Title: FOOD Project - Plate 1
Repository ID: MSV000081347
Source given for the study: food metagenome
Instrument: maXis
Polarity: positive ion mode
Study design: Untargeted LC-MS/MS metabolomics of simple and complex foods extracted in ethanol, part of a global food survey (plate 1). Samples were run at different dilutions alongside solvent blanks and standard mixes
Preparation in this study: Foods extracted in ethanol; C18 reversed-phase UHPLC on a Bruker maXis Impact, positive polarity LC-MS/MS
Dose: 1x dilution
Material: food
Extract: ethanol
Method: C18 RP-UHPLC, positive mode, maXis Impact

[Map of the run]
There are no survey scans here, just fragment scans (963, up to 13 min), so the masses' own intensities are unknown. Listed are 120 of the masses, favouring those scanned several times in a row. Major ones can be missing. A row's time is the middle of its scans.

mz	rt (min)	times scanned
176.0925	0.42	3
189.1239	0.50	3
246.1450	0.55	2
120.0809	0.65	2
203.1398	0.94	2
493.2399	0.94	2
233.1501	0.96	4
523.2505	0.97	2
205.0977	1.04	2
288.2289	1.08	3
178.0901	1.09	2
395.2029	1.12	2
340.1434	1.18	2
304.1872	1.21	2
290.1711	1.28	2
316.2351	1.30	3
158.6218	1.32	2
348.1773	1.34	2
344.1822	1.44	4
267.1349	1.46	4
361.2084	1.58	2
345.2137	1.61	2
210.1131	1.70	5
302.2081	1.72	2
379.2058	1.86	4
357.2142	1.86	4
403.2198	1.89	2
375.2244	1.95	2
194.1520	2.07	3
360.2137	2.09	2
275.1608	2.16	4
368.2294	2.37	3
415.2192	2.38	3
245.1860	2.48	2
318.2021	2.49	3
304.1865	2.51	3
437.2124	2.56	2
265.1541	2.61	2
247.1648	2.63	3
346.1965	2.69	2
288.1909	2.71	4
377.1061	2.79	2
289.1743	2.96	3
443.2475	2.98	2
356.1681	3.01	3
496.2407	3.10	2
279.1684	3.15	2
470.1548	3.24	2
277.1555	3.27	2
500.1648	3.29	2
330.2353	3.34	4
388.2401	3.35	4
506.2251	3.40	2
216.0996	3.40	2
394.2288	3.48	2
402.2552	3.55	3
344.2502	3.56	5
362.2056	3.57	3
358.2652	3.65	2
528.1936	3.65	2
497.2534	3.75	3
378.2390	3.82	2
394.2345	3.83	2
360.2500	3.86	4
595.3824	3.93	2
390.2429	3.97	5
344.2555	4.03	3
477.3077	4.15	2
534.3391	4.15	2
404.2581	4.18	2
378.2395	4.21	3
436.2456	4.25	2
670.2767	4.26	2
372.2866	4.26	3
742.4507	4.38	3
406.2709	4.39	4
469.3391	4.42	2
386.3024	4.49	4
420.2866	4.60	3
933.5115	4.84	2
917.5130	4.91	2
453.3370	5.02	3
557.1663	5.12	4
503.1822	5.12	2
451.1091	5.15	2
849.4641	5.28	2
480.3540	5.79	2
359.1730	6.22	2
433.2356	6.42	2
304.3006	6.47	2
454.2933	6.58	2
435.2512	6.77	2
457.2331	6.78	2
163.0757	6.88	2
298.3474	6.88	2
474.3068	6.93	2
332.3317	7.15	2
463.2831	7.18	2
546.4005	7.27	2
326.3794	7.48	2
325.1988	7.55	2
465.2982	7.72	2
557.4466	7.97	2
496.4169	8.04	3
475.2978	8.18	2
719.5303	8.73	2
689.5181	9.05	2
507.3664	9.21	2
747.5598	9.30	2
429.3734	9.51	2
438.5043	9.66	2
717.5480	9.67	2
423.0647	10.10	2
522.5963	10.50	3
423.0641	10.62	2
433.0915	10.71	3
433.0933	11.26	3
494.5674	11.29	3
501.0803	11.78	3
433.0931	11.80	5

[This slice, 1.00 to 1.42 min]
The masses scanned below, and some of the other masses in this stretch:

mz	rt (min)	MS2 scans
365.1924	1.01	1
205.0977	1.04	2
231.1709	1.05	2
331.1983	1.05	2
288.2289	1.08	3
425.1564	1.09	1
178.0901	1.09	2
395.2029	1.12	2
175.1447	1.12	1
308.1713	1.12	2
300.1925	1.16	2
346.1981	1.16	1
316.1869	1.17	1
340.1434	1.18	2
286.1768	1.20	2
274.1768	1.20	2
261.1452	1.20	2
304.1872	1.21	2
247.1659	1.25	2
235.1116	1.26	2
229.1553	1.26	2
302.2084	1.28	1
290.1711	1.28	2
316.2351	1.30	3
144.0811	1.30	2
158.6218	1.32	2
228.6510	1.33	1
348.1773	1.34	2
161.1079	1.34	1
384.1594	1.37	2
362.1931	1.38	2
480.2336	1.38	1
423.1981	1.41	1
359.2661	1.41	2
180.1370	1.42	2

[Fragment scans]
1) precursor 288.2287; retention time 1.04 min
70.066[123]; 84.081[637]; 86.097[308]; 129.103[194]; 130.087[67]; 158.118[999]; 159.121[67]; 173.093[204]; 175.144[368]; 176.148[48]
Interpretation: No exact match. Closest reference: isoleucyl-lysine, CCC(C)C(N)C(=O)NC(CCCCN)C(=O)O ([M+H]+ 260.1969), shifted by +28.0313 (+C2H4). Ion C14H30N3O3+, neutral C14H29N3O3. Treat the relationship as a lead only.
Assigned peaks: 70.066 = C4H8N+; 84.081 = C5H10N+; 86.097 = C5H12N+; 130.087 = C6H12NO2+ (loss of C8H18N2O); 158.118 = C8H16NO2+ (loss of C6H14N2O); 175.144 = C8H19N2O2+ (loss of C6H11NO)

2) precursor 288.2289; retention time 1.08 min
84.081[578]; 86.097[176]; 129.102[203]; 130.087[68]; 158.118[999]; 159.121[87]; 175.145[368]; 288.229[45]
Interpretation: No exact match. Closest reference: isoleucyl-lysine, CCC(C)C(N)C(=O)NC(CCCCN)C(=O)O ([M+H]+ 260.1969), shifted by +28.0313 (+C2H4). So [M+H]+ of C14H29N3O3. The link is tentative.
Assigned peaks: 84.081 = C5H10N+; 86.097 = C5H12N+; 130.087 = C6H12NO2+ (loss of C8H18N2O); 158.118 = C8H16NO2+ (loss of C6H14N2O); 175.145 = C8H19N2O2+ (loss of C6H11NO); 288.229 = C14H30N3O3+ (precursor)

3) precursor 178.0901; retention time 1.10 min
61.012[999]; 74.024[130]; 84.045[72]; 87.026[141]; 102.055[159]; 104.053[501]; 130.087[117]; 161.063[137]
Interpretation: The ion is C7H16NO2S+. Estimated probability 1.00. Class: Carboxylic acids and derivatives.
Assigned peaks: 74.024 = C2H4NO2+ (loss of C5H12S); 84.045 = C4H6NO+; 87.026 = C4H7S+ (loss of C3H9NO2); 102.055 = C4H8NO2+ (loss of C3H8S); 104.053 = C4H10NS+ (loss of C3H6O2); 130.087 = C6H12NO2+ (loss of CH4S); 161.063 = C7H13O2S+ (loss of NH3)

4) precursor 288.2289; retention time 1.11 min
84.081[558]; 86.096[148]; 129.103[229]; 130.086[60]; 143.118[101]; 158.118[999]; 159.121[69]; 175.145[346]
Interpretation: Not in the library, but it fragments like isoleucyl-lysine (CCC(C)C(N)C(=O)NC(CCCCN)C(=O)O) offset by +28.0313 = +C2H4. That gives C14H29N3O3 ([M+H]+). Treat the relationship as a lead only.
Assigned peaks: 84.081 = C5H10N+; 86.096 = C5H12N+; 130.086 = C6H12NO2+ (loss of C8H18N2O); 143.118 = C7H15N2O+ (loss of C7H15NO2); 158.118 = C8H16NO2+ (loss of C6H14N2O); 175.145 = C8H19N2O2+ (loss of C6H11NO)

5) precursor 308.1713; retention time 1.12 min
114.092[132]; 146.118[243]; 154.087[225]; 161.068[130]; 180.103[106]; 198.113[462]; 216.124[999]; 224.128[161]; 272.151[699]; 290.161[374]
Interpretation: Likely formula C13H25NO7 ([M+H]+, ion C13H26NO7+). Estimated probability 0.97. Class: Carboxylic acids and derivatives.
Assigned peaks: 114.092 = C6H12NO+ (loss of C7H14O6); 146.118 = C7H16NO2+ (loss of C6H10O5); 154.087 = C8H12NO2+; 180.103 = C10H14NO2+; 198.113 = C10H16NO3+; 216.124 = C10H18NO4+ (loss of C3H8O3); 272.151 = C13H22NO5+ (loss of 2 H2O); 290.161 = C13H24NO6+ (loss of H2O)

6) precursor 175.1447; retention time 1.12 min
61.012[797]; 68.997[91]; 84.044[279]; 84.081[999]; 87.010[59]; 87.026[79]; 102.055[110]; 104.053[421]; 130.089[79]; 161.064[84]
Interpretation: Likely formula C8H18N2O2 ([M+H]+, ion C8H19N2O2+). Estimated probability 0.78.
Ranked candidates for C8H18N2O2 [M+H]+: N6,N6-Dimethyllysine, CN(C)CCCCC(N)C(=O)O, p=0.28; 2-amino-6-(ethylamino)hexanoic acid, CCNCCCCC(N)C(=O)O, p=0.03; not listed, p=0.69
Assigned peaks: 68.997 = C3HO2+; 84.044 = C4H6NO+; 84.081 = C5H10N+ (loss of C3H9NO2); 102.055 = C4H8NO2+ (loss of C4H11N)

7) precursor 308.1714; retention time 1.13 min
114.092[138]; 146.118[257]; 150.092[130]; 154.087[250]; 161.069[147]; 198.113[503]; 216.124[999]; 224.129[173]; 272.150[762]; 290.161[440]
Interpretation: Likely formula C13H25NO7 ([M+H]+, ion C13H26NO7+). Estimated probability 0.97. Class: Carboxylic acids and derivatives.
Assigned peaks: 114.092 = C6H12NO+ (loss of C7H14O6); 146.118 = C7H16NO2+ (loss of C6H10O5); 150.092 = C9H12NO+; 154.087 = C8H12NO2+; 198.113 = C10H16NO3+; 216.124 = C10H18NO4+ (loss of C3H8O3); 224.129 = C12H18NO3+; 272.150 = C13H22NO5+ (loss of 2 H2O); 290.161 = C13H24NO6+ (loss of H2O)

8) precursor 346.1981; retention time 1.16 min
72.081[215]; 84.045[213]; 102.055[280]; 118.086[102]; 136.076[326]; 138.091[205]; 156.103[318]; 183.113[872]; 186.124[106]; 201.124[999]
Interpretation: Likely formula C15H27N3O6 ([M+H]+, ion C15H28N3O6+). Estimated probability 0.80.
Ranked candidates for C15H27N3O6 [M+H]+: Glu-Val-Val, CC(C)C(NC(=O)C(NC(=O)C(N)CCC(=O)O)C(C)C)C(=O)O, p=0.47; not listed, p=0.53
Assigned peaks: 72.081 = C4H10N+; 84.045 = C4H6NO+; 102.055 = C4H8NO2+; 118.086 = C5H12NO2+; 136.076 = C8H10NO+; 138.091 = C8H12NO+; 156.103 = C8H14NO2+ (loss of C7H14N2O4); 183.113 = C9H15N2O2+ (loss of C6H13NO4); 186.124 = C8H16N3O2+ (loss of C7H12O4); 201.124 = C9H17N2O3+ (loss of C6H11NO3)

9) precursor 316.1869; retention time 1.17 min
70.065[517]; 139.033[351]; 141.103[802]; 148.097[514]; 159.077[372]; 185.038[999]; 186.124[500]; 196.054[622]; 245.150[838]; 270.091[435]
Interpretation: The ion is C14H26N3O5+. Estimated probability 0.97.
Assigned peaks: 70.065 = C4H8N+; 141.103 = C7H13N2O+ (loss of C7H13NO4); 148.097 = C6H14NO3+ (loss of C8H12N2O2); 159.077 = C6H11N2O3+ (loss of C8H15NO2); 186.124 = C8H16N3O2+ (loss of C6H10O3); 245.150 = C11H21N2O4+ (loss of C3H5NO)

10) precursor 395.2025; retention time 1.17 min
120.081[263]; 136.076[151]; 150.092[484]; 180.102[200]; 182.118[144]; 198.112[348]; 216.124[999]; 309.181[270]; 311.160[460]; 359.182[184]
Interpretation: Best ion formula, uncertain: C16H31N2O9+. Estimated probability 0.70.
Assigned peaks: 136.076 = C8H10NO+; 150.092 = C9H12NO+; 180.102 = C10H14NO2+; 182.118 = C10H16NO2+; 198.112 = C10H16NO3+ (loss of C6H15NO6); 216.124 = C10H18NO4+ (loss of C6H13NO5); 311.160 = C15H23N2O5+; 359.182 = C16H27N2O7+ (loss of 2 H2O)

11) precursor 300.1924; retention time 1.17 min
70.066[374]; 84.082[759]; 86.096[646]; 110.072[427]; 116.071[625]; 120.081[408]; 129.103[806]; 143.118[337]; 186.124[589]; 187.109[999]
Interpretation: Best ion formula, uncertain: C14H26N3O4+. Estimated probability 0.57. Class: Carboxylic acids and derivatives.
Ranked candidates for C14H25N3O4 [M+H]+: Leu-Ala-Pro, CC(C)CC(N)C(=O)NC(C)C(=O)N1CCCC1C(=O)O, p=0.14; Ile-Ala-Pro, CCC(C)C(N)C(=O)NC(C)C(=O)N1CCCC1C(=O)O, p=0.07; not listed, p=0.79
Assigned peaks: 70.066 = C4H8N+; 84.082 = C5H10N+; 86.096 = C5H12N+; 110.072 = C5H8N3+ (loss of C9H18O4); 116.071 = C5H10NO2+ (loss of C9H16N2O2); 143.118 = C7H15N2O+ (loss of C7H11NO3); 186.124 = C8H16N3O2+ (loss of C6H10O2); 187.109 = C8H15N2O3+ (loss of C6H11NO)

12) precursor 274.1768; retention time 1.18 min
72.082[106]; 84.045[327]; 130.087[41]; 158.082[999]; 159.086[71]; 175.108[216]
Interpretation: Likely formula C12H23N3O4 ([M+H]+, ion C12H24N3O4+). Estimated probability 0.98.
Ranked candidates for C12H23N3O4 [M+H]+: CCNC(=O)CCC(NC(=O)C(N)C(C)C)C(=O)O, p=0.10; CCOC(=O)C(CCC(N)=O)NC(=O)C(N)C(C)C (in silico), p=0.05; not listed, p=0.85
Assigned peaks: 72.082 = C4H10N+; 84.045 = C4H6NO+ (loss of C8H18N2O3); 130.087 = C6H12NO2+ (loss of C6H12N2O2); 158.082 = C7H12NO3+ (loss of C5H12N2O); 175.108 = C7H15N2O3+ (loss of C5H9NO)

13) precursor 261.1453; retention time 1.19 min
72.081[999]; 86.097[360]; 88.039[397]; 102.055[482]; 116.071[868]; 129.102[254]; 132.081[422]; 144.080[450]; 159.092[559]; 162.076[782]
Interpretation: Likely formula C11H20N2O5 ([M+H]+, ion C11H21N2O5+). Estimated probability 0.96. Class: Carboxylic acids and derivatives.
Assigned peaks: 72.081 = C4H10N+ (loss of C7H11NO5); 86.097 = C5H12N+ (loss of C6H9NO5); 88.039 = C3H6NO2+ (loss of C8H15NO3); 102.055 = C4H8NO2+ (loss of C7H13NO3); 116.071 = C5H10NO2+ (loss of C6H11NO3); 132.081 = C9H10N+; 144.080 = C10H10N+; 159.092 = C10H11N2+; 162.076 = C6H12NO4+ (loss of C5H9NO)

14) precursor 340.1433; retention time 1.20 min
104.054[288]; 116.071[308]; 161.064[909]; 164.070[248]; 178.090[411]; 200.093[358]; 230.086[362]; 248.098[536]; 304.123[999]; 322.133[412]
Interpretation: Losses from the precursor: H2O to 322.133, 2 H2O to 304.123, C6H10O5 to 178.090. By mass alone: 116.071 C5H10NO2+.

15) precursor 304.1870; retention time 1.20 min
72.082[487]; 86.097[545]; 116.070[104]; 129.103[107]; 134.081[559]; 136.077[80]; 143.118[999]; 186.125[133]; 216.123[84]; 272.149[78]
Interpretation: The ion is C13H26N3O5+. This ion alone may not settle the call. Estimated probability 0.96.
Assigned peaks: 72.082 = C4H10N+; 86.097 = C5H12N+; 116.070 = C5H10NO2+ (loss of C8H16N2O3); 134.081 = C5H12NO3+ (loss of C8H14N2O2); 136.077 = C8H10NO+; 143.118 = C7H15N2O+ (loss of C6H11NO4); 186.125 = C8H16N3O2+ (loss of C5H10O3); 216.123 = C10H18NO4+ (loss of C3H8N2O)

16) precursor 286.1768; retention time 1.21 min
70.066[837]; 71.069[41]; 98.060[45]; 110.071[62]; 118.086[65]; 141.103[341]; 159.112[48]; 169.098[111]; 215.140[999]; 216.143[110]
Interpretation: Tentatively Ala-Pro-Val, CC(N)C(=O)N1CCCC1C(=O)NC(C(=O)O)C(C)C or a related isomer (C13H23N3O4, [M+H]+). Estimated probability 0.64.
Assigned peaks: 70.066 = C4H8N+; 98.060 = C5H8NO+ (loss of C8H16N2O3); 110.071 = C5H8N3+ (loss of C8H16O4); 118.086 = C5H12NO2+ (loss of C8H12N2O2); 141.103 = C7H13N2O+ (loss of C6H11NO3); 169.098 = C8H13N2O2+ (loss of C5H11NO2); 215.140 = C10H19N2O3+ (loss of C3H5NO)

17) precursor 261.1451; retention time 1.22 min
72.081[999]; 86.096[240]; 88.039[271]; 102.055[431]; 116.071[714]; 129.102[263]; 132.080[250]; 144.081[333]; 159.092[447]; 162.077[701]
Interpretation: Likely formula C11H20N2O5 ([M+H]+, ion C11H21N2O5+). Estimated probability 0.96. Class: Carboxylic acids and derivatives.
Assigned peaks: 72.081 = C4H10N+ (loss of C7H11NO5); 86.096 = C5H12N+ (loss of C6H9NO5); 88.039 = C3H6NO2+ (loss of C8H15NO3); 102.055 = C4H8NO2+ (loss of C7H13NO3); 116.071 = C5H10NO2+ (loss of C6H11NO3); 132.080 = C9H10N+; 144.081 = C10H10N+; 159.092 = C10H11N2+; 162.077 = C6H12NO4+ (loss of C5H9NO)

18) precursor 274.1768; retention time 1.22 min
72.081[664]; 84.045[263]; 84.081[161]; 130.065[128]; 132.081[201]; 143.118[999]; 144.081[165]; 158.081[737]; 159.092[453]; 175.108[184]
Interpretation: Likely formula C12H23N3O4 ([M+H]+, ion C12H24N3O4+). Estimated probability 0.91. Class: Carboxylic acids and derivatives. This scan alone may not settle the call.
Ranked candidates for C12H23N3O4 [M+H]+: CCNC(=O)CCC(NC(=O)C(N)C(C)C)C(=O)O, p=0.14; CCOC(=O)C(CCC(N)=O)NC(=O)C(N)C(C)C (in silico), p=0.04; not listed, p=0.82
Assigned peaks: 72.081 = C4H10N+; 84.045 = C4H6NO+ (loss of C8H18N2O3); 84.081 = C5H10N+ (loss of C7H14N2O4); 130.065 = C9H8N+; 132.081 = C9H10N+; 143.118 = C7H15N2O+ (loss of C5H9NO3); 144.081 = C10H10N+; 158.081 = C7H12NO3+ (loss of C5H12N2O); 159.092 = C10H11N2+; 175.108 = C7H15N2O3+ (loss of C5H9NO)

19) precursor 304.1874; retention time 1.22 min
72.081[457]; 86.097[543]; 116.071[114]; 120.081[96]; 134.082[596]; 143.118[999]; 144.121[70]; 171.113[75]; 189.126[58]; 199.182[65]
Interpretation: Likely formula C13H25N3O5 ([M+H]+, ion C13H26N3O5+). Estimated probability 0.92.
Assigned peaks: 72.081 = C4H10N+; 86.097 = C5H12N+; 116.071 = C5H10NO2+ (loss of C8H16N2O3); 134.082 = C5H12NO3+ (loss of C8H14N2O2); 143.118 = C7H15N2O+ (loss of C6H11NO4); 171.113 = C8H15N2O2+ (loss of C5H11NO3); 199.182 = C11H23N2O+ (loss of C2H3NO4)

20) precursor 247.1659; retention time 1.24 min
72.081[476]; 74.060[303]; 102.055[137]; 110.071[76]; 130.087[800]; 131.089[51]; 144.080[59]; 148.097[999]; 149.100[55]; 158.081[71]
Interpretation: Likely formula C11H22N2O4 ([M+H]+, ion C11H23N2O4+). Estimated probability 0.96. Class: Carboxylic acids and derivatives.
Ranked candidates for C11H22N2O4 [M+H]+: CCOC(=O)C(NC(=O)C(N)C(C)C)C(C)O, p=0.55; not listed, p=0.45
Assigned peaks: 72.081 = C4H10N+ (loss of C7H13NO4); 74.060 = C3H8NO+ (loss of C8H15NO3); 102.055 = C4H8NO2+ (loss of C7H15NO2); 130.087 = C6H12NO2+ (loss of C5H11NO2); 148.097 = C6H14NO3+ (loss of C5H9NO); 158.081 = C7H12NO3+ (loss of C4H11NO)

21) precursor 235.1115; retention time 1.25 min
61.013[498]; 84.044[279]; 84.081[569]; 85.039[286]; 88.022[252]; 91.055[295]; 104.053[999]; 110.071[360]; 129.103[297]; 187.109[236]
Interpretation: Likely formula C9H18N2O3S ([M+H]+, ion C9H19N2O3S+). Estimated probability 0.95. Class: Carboxylic acids and derivatives.
Assigned peaks: 84.081 = C5H10N+ (loss of C4H9NO3S); 85.039 = C3H5N2O+ (loss of C6H14O2S); 88.022 = C3H6NS+ (loss of C6H13NO3); 91.055 = C7H7+; 104.053 = C4H10NS+ (loss of C5H9NO3); 187.109 = C8H15N2O3+ (loss of CH4S)

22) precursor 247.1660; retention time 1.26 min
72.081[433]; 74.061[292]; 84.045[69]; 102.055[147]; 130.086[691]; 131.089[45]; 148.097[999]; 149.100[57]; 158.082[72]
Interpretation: Likely formula C11H22N2O4 ([M+H]+, ion C11H23N2O4+). Estimated probability 0.97.
Ranked candidates for C11H22N2O4 [M+H]+: CCOC(=O)C(NC(=O)C(N)C(C)C)C(C)O, p=0.56; not listed, p=0.44
Assigned peaks: 72.081 = C4H10N+ (loss of C7H13NO4); 74.061 = C3H8NO+ (loss of C8H15NO3); 84.045 = C4H6NO+ (loss of C7H17NO3); 102.055 = C4H8NO2+ (loss of C7H15NO2); 130.086 = C6H12NO2+ (loss of C5H11NO2); 148.097 = C6H14NO3+ (loss of C5H9NO); 158.082 = C7H12NO3+ (loss of C4H11NO)

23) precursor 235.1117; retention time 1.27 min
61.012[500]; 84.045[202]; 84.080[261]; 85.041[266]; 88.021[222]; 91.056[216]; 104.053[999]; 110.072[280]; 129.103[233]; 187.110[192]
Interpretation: By mass alone: 84.045 C4H6NO+. Possible markers: 84.045 (glutamate or glutamine fragment).

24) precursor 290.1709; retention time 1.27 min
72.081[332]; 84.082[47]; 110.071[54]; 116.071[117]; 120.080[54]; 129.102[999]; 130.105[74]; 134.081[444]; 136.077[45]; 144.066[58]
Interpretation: Likely formula C12H23N3O5 ([M+H]+, ion C12H24N3O5+). Estimated probability 0.88. Class: Carboxylic acids and derivatives.
Assigned peaks: 72.081 = C4H10N+; 84.082 = C5H10N+; 110.071 = C5H8N3+ (loss of C7H16O5); 116.071 = C5H10NO2+ (loss of C7H14N2O3); 134.081 = C5H12NO3+ (loss of C7H12N2O2); 136.077 = C8H10NO+; 144.066 = C6H10NO3+ (loss of C6H14N2O2)

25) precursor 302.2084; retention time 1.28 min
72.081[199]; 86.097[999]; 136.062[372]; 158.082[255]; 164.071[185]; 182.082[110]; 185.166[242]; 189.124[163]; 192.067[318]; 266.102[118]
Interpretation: Best ion formula, uncertain: C14H28N3O4+. Estimated probability 0.88.
Ranked candidates for C14H27N3O4 [M+H]+: Leu-Val-Ala, CC(C)CC(N)C(=O)NC(C(=O)NC(C)C(=O)O)C(C)C, p=0.14; Ile-Gly-Ile, CCC(C)C(N)C(=O)NCC(=O)NC(C(=O)O)C(C)CC, p=0.09; Leu-Ala-Val, CC(C)CC(N)C(=O)NC(C)C(=O)NC(C(=O)O)C(C)C, p=0.07; Leu-Ile-Gly, CCC(C)C(NC(=O)C(N)CC(C)C)C(=O)NCC(=O)O, p=0.06; Ile-Val-Ala, CCC(C)C(N)C(=O)NC(C(=O)NC(C)C(=O)O)C(C)C, p=0.06; not listed, p=0.58
Assigned peaks: 72.081 = C4H10N+; 86.097 = C5H12N+; 158.082 = C7H12NO3+ (loss of C7H16N2O); 164.071 = C9H10NO2+; 185.166 = C10H21N2O+ (loss of C4H7NO3); 189.124 = C8H17N2O3+ (loss of C6H11NO)

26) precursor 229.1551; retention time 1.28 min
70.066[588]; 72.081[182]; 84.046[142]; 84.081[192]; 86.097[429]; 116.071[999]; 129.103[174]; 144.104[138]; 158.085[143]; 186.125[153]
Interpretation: Likely formula C11H20N2O3 ([M+H]+, ion C11H21N2O3+). Estimated probability 0.97. Class: Carboxylic acids and derivatives.
Assigned peaks: 70.066 = C4H8N+ (loss of C7H13NO3); 72.081 = C4H10N+ (loss of C7H11NO3); 84.081 = C5H10N+ (loss of C6H11NO3); 86.097 = C5H12N+ (loss of C6H9NO3); 116.071 = C5H10NO2+ (loss of C6H11NO)

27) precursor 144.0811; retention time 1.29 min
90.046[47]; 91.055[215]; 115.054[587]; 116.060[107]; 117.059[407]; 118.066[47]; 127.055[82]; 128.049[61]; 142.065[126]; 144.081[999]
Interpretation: The ion is C10H10N+. Estimated probability 1.00. Class: Indoles and derivatives.
Assigned peaks: 91.055 = C7H7+ (loss of C3H3N); 115.054 = C9H7+ (loss of CH3N); 118.066 = C8H8N+ (loss of C2H2); 127.055 = C10H7+ (loss of NH3); 128.049 = C9H6N+ (loss of CH4); 144.081 = C10H10N+ (precursor)

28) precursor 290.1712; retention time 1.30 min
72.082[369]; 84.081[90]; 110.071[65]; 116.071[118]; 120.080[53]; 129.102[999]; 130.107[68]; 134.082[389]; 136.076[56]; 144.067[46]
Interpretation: Likely formula C12H23N3O5 ([M+H]+, ion C12H24N3O5+). Estimated probability 0.87. Class: Carboxylic acids and derivatives.
Assigned peaks: 72.082 = C4H10N+; 84.081 = C5H10N+; 110.071 = C5H8N3+ (loss of C7H16O5); 116.071 = C5H10NO2+ (loss of C7H14N2O3); 134.082 = C5H12NO3+ (loss of C7H12N2O2); 136.076 = C8H10NO+

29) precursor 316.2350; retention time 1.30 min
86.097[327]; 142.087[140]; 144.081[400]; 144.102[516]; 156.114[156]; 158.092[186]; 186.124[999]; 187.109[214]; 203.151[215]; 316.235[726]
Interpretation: Likely formula C14H29N5O3 ([M+H]+, ion C14H30N5O3+). Estimated probability 0.94. Class: Carboxylic acids and derivatives.
Assigned peaks: 86.097 = C5H12N+; 142.087 = C7H12NO2+ (loss of C7H18N4O); 144.081 = C10H10N+; 144.102 = C7H14NO2+ (loss of C7H16N4O); 156.114 = C7H14N3O+ (loss of C7H16N2O2); 186.124 = C8H16N3O2+ (loss of C6H14N2O); 203.151 = C8H19N4O2+ (loss of C6H11NO); 316.235 = C14H30N5O3+ (precursor)

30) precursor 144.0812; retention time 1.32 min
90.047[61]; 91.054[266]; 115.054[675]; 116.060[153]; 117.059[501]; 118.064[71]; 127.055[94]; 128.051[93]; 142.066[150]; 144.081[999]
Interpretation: The ion is C10H10N+. Estimated probability 1.00. Class: Indoles and derivatives.
Assigned peaks: 91.054 = C7H7+ (loss of C3H3N); 115.054 = C9H7+ (loss of CH3N); 127.055 = C10H7+ (loss of NH3); 144.081 = C10H10N+ (precursor)

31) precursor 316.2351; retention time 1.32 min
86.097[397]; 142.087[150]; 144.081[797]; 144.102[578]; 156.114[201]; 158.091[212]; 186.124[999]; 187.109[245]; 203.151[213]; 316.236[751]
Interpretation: Likely formula C14H29N5O3 ([M+H]+, ion C14H30N5O3+). Estimated probability 0.94. Class: Carboxylic acids and derivatives.
Assigned peaks: 86.097 = C5H12N+; 142.087 = C7H12NO2+ (loss of C7H18N4O); 144.081 = C10H10N+; 144.102 = C7H14NO2+ (loss of C7H16N4O); 156.114 = C7H14N3O+ (loss of C7H16N2O2); 186.124 = C8H16N3O2+ (loss of C6H14N2O); 187.109 = C8H15N2O3+ (loss of C6H15N3); 203.151 = C8H19N4O2+ (loss of C6H11NO); 316.236 = C14H30N5O3+ (precursor)

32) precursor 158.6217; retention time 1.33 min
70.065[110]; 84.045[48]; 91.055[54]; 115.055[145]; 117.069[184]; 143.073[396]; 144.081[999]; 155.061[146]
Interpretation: No confident match or formula.

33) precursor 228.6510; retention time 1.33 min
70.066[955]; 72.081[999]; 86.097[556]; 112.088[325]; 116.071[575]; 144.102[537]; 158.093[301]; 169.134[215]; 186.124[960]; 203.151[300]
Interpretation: Not annotated.

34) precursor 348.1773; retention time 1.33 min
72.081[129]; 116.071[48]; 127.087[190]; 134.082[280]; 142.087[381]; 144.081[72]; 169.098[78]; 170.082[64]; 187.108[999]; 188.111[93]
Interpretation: Likely formula C14H25N3O7 ([M+H]+, ion C14H26N3O7+). Estimated probability 0.99.
Assigned peaks: 72.081 = C4H10N+; 116.071 = C5H10NO2+; 127.087 = C6H11N2O+; 134.082 = C5H12NO3+; 142.087 = C7H12NO2+; 144.081 = C10H10N+; 169.098 = C8H13N2O2+ (loss of C6H13NO5); 170.082 = C8H12NO3+ (loss of C6H14N2O4); 187.108 = C8H15N2O3+ (loss of C6H11NO4)

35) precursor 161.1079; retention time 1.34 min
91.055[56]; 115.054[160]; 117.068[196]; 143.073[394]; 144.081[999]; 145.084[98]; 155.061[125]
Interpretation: [M+H]+ of C10H12N2; best candidate, uncertain: Tryptamine, NCCc1c[nH]c2ccccc12. Estimated probability 0.62. Class: Indoles and derivatives.
Ranked candidates for C10H12N2 [M+H]+: Tryptamine, NCCc1c[nH]c2ccccc12, p=0.62; not listed, p=0.38
Assigned peaks: 91.055 = C7H7+ (loss of C3H6N2); 115.054 = C9H7+ (loss of CH6N2); 143.073 = C10H9N+•; 144.081 = C10H10N+ (loss of NH3)

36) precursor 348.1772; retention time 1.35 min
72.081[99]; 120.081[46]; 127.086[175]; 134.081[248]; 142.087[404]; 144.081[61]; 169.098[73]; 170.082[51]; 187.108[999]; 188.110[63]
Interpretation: Likely formula C14H25N3O7 ([M+H]+, ion C14H26N3O7+). Estimated probability 0.99. Class: Polypeptides.
Assigned peaks: 72.081 = C4H10N+; 127.086 = C6H11N2O+; 134.081 = C5H12NO3+; 142.087 = C7H12NO2+; 144.081 = C10H10N+; 169.098 = C8H13N2O2+ (loss of C6H13NO5); 170.082 = C8H12NO3+ (loss of C6H14N2O4); 187.108 = C8H15N2O3+ (loss of C6H11NO4)

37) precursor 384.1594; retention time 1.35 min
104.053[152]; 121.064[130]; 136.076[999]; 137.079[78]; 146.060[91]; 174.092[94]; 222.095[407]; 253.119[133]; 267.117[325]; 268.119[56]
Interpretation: Likely formula C17H25N3O5S ([M+H]+, ion C17H26N3O5S+). Estimated probability 0.99.
Ranked candidates for C17H25N3O5S [M+H]+: Met-Tyr-Ala, CSCCC(N)C(=O)NC(Cc1ccc(O)cc1)C(=O)NC(C)C(=O)O, p=0.10; not listed, p=0.90
Assigned peaks: 104.053 = C4H10NS+; 121.064 = C6H7N3+•; 136.076 = C8H10NO+; 146.060 = C9H8NO+; 174.092 = C11H12NO+; 222.095 = C12H16NOS+ (loss of C5H10N2O4); 253.119 = C12H17N2O4+ (loss of C5H9NOS); 267.117 = C13H19N2O2S+ (loss of C4H7NO3)

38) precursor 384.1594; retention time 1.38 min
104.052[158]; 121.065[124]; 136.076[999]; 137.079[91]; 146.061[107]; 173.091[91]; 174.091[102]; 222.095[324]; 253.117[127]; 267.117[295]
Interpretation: Likely formula C17H25N3O5S ([M+H]+, ion C17H26N3O5S+). Estimated probability 0.97.
Ranked candidates for C17H25N3O5S [M+H]+: Met-Tyr-Ala, CSCCC(N)C(=O)NC(Cc1ccc(O)cc1)C(=O)NC(C)C(=O)O, p=0.10; not listed, p=0.90
Assigned peaks: 104.052 = C4H10NS+; 121.065 = C8H9O+; 136.076 = C8H10NO+; 146.061 = C9H8NO+; 174.091 = C11H12NO+; 222.095 = C12H16NOS+ (loss of C5H10N2O4); 267.117 = C13H19N2O2S+ (loss of C4H7NO3)

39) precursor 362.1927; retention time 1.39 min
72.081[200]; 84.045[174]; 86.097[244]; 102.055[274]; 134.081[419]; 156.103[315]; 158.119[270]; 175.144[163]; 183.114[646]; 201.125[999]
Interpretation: Likely formula C15H27N3O7 ([M+H]+, ion C15H28N3O7+). Estimated probability 0.77.
Assigned peaks: 72.081 = C4H10N+; 84.045 = C4H6NO+; 86.097 = C5H12N+; 102.055 = C4H8NO2+; 134.081 = C5H12NO3+; 156.103 = C8H14NO2+; 158.119 = C8H16NO2+; 175.144 = C8H19N2O2+ (loss of C7H9NO5); 183.114 = C9H15N2O2+ (loss of C6H13NO5); 201.125 = C9H17N2O3+ (loss of C6H11NO4)

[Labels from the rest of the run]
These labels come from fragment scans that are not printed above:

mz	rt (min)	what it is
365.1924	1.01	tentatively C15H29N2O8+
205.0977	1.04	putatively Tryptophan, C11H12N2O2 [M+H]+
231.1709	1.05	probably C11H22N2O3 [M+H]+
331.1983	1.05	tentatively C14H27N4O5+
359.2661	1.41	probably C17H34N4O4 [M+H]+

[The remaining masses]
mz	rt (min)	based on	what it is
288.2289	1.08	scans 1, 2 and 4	probably C14H29N3O3 [M+H]+
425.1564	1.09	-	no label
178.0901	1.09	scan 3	C7H16NO2S+
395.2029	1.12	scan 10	tentatively C16H31N2O9+
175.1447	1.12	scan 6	probably C8H18N2O2 [M+H]+
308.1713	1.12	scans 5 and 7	probably C13H25NO7 [M+H]+
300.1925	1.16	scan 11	tentatively C14H26N3O4+
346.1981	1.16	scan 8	probably C15H27N3O6 [M+H]+
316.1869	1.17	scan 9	C14H26N3O5+
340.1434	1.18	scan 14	no label
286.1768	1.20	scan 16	tentatively Ala-Pro-Val or an isomer, C13H23N3O4 [M+H]+
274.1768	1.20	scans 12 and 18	probably C12H23N3O4 [M+H]+
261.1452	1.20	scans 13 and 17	probably C11H20N2O5 [M+H]+
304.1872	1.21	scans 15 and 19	probably C13H25N3O5 [M+H]+
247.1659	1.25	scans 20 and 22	probably C11H22N2O4 [M+H]+
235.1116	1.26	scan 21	probably C9H18N2O3S [M+H]+
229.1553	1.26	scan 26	probably C11H20N2O3 [M+H]+
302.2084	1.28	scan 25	tentatively C14H28N3O4+
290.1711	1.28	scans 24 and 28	probably C12H23N3O5 [M+H]+
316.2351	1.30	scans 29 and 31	probably C14H29N5O3 [M+H]+
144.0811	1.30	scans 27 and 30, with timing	probably [M+H-NH3]+ of the molecule that gives 161.1079 (tentatively Tryptamine)
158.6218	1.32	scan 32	no label
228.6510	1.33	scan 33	no label
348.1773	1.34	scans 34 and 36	probably C14H25N3O7 [M+H]+
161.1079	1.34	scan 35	tentatively Tryptamine, C10H12N2 [M+H]+
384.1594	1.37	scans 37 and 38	probably C17H25N3O5S [M+H]+
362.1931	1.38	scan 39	probably C15H27N3O7 [M+H]+
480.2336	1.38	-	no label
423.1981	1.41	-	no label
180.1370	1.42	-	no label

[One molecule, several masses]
- At 1.34 min, 2 masses probably come from one molecule, tentatively Tryptamine (C10H12N2): 161.1079 [M+H]+ and 144.0811 [M+H-NH3]+.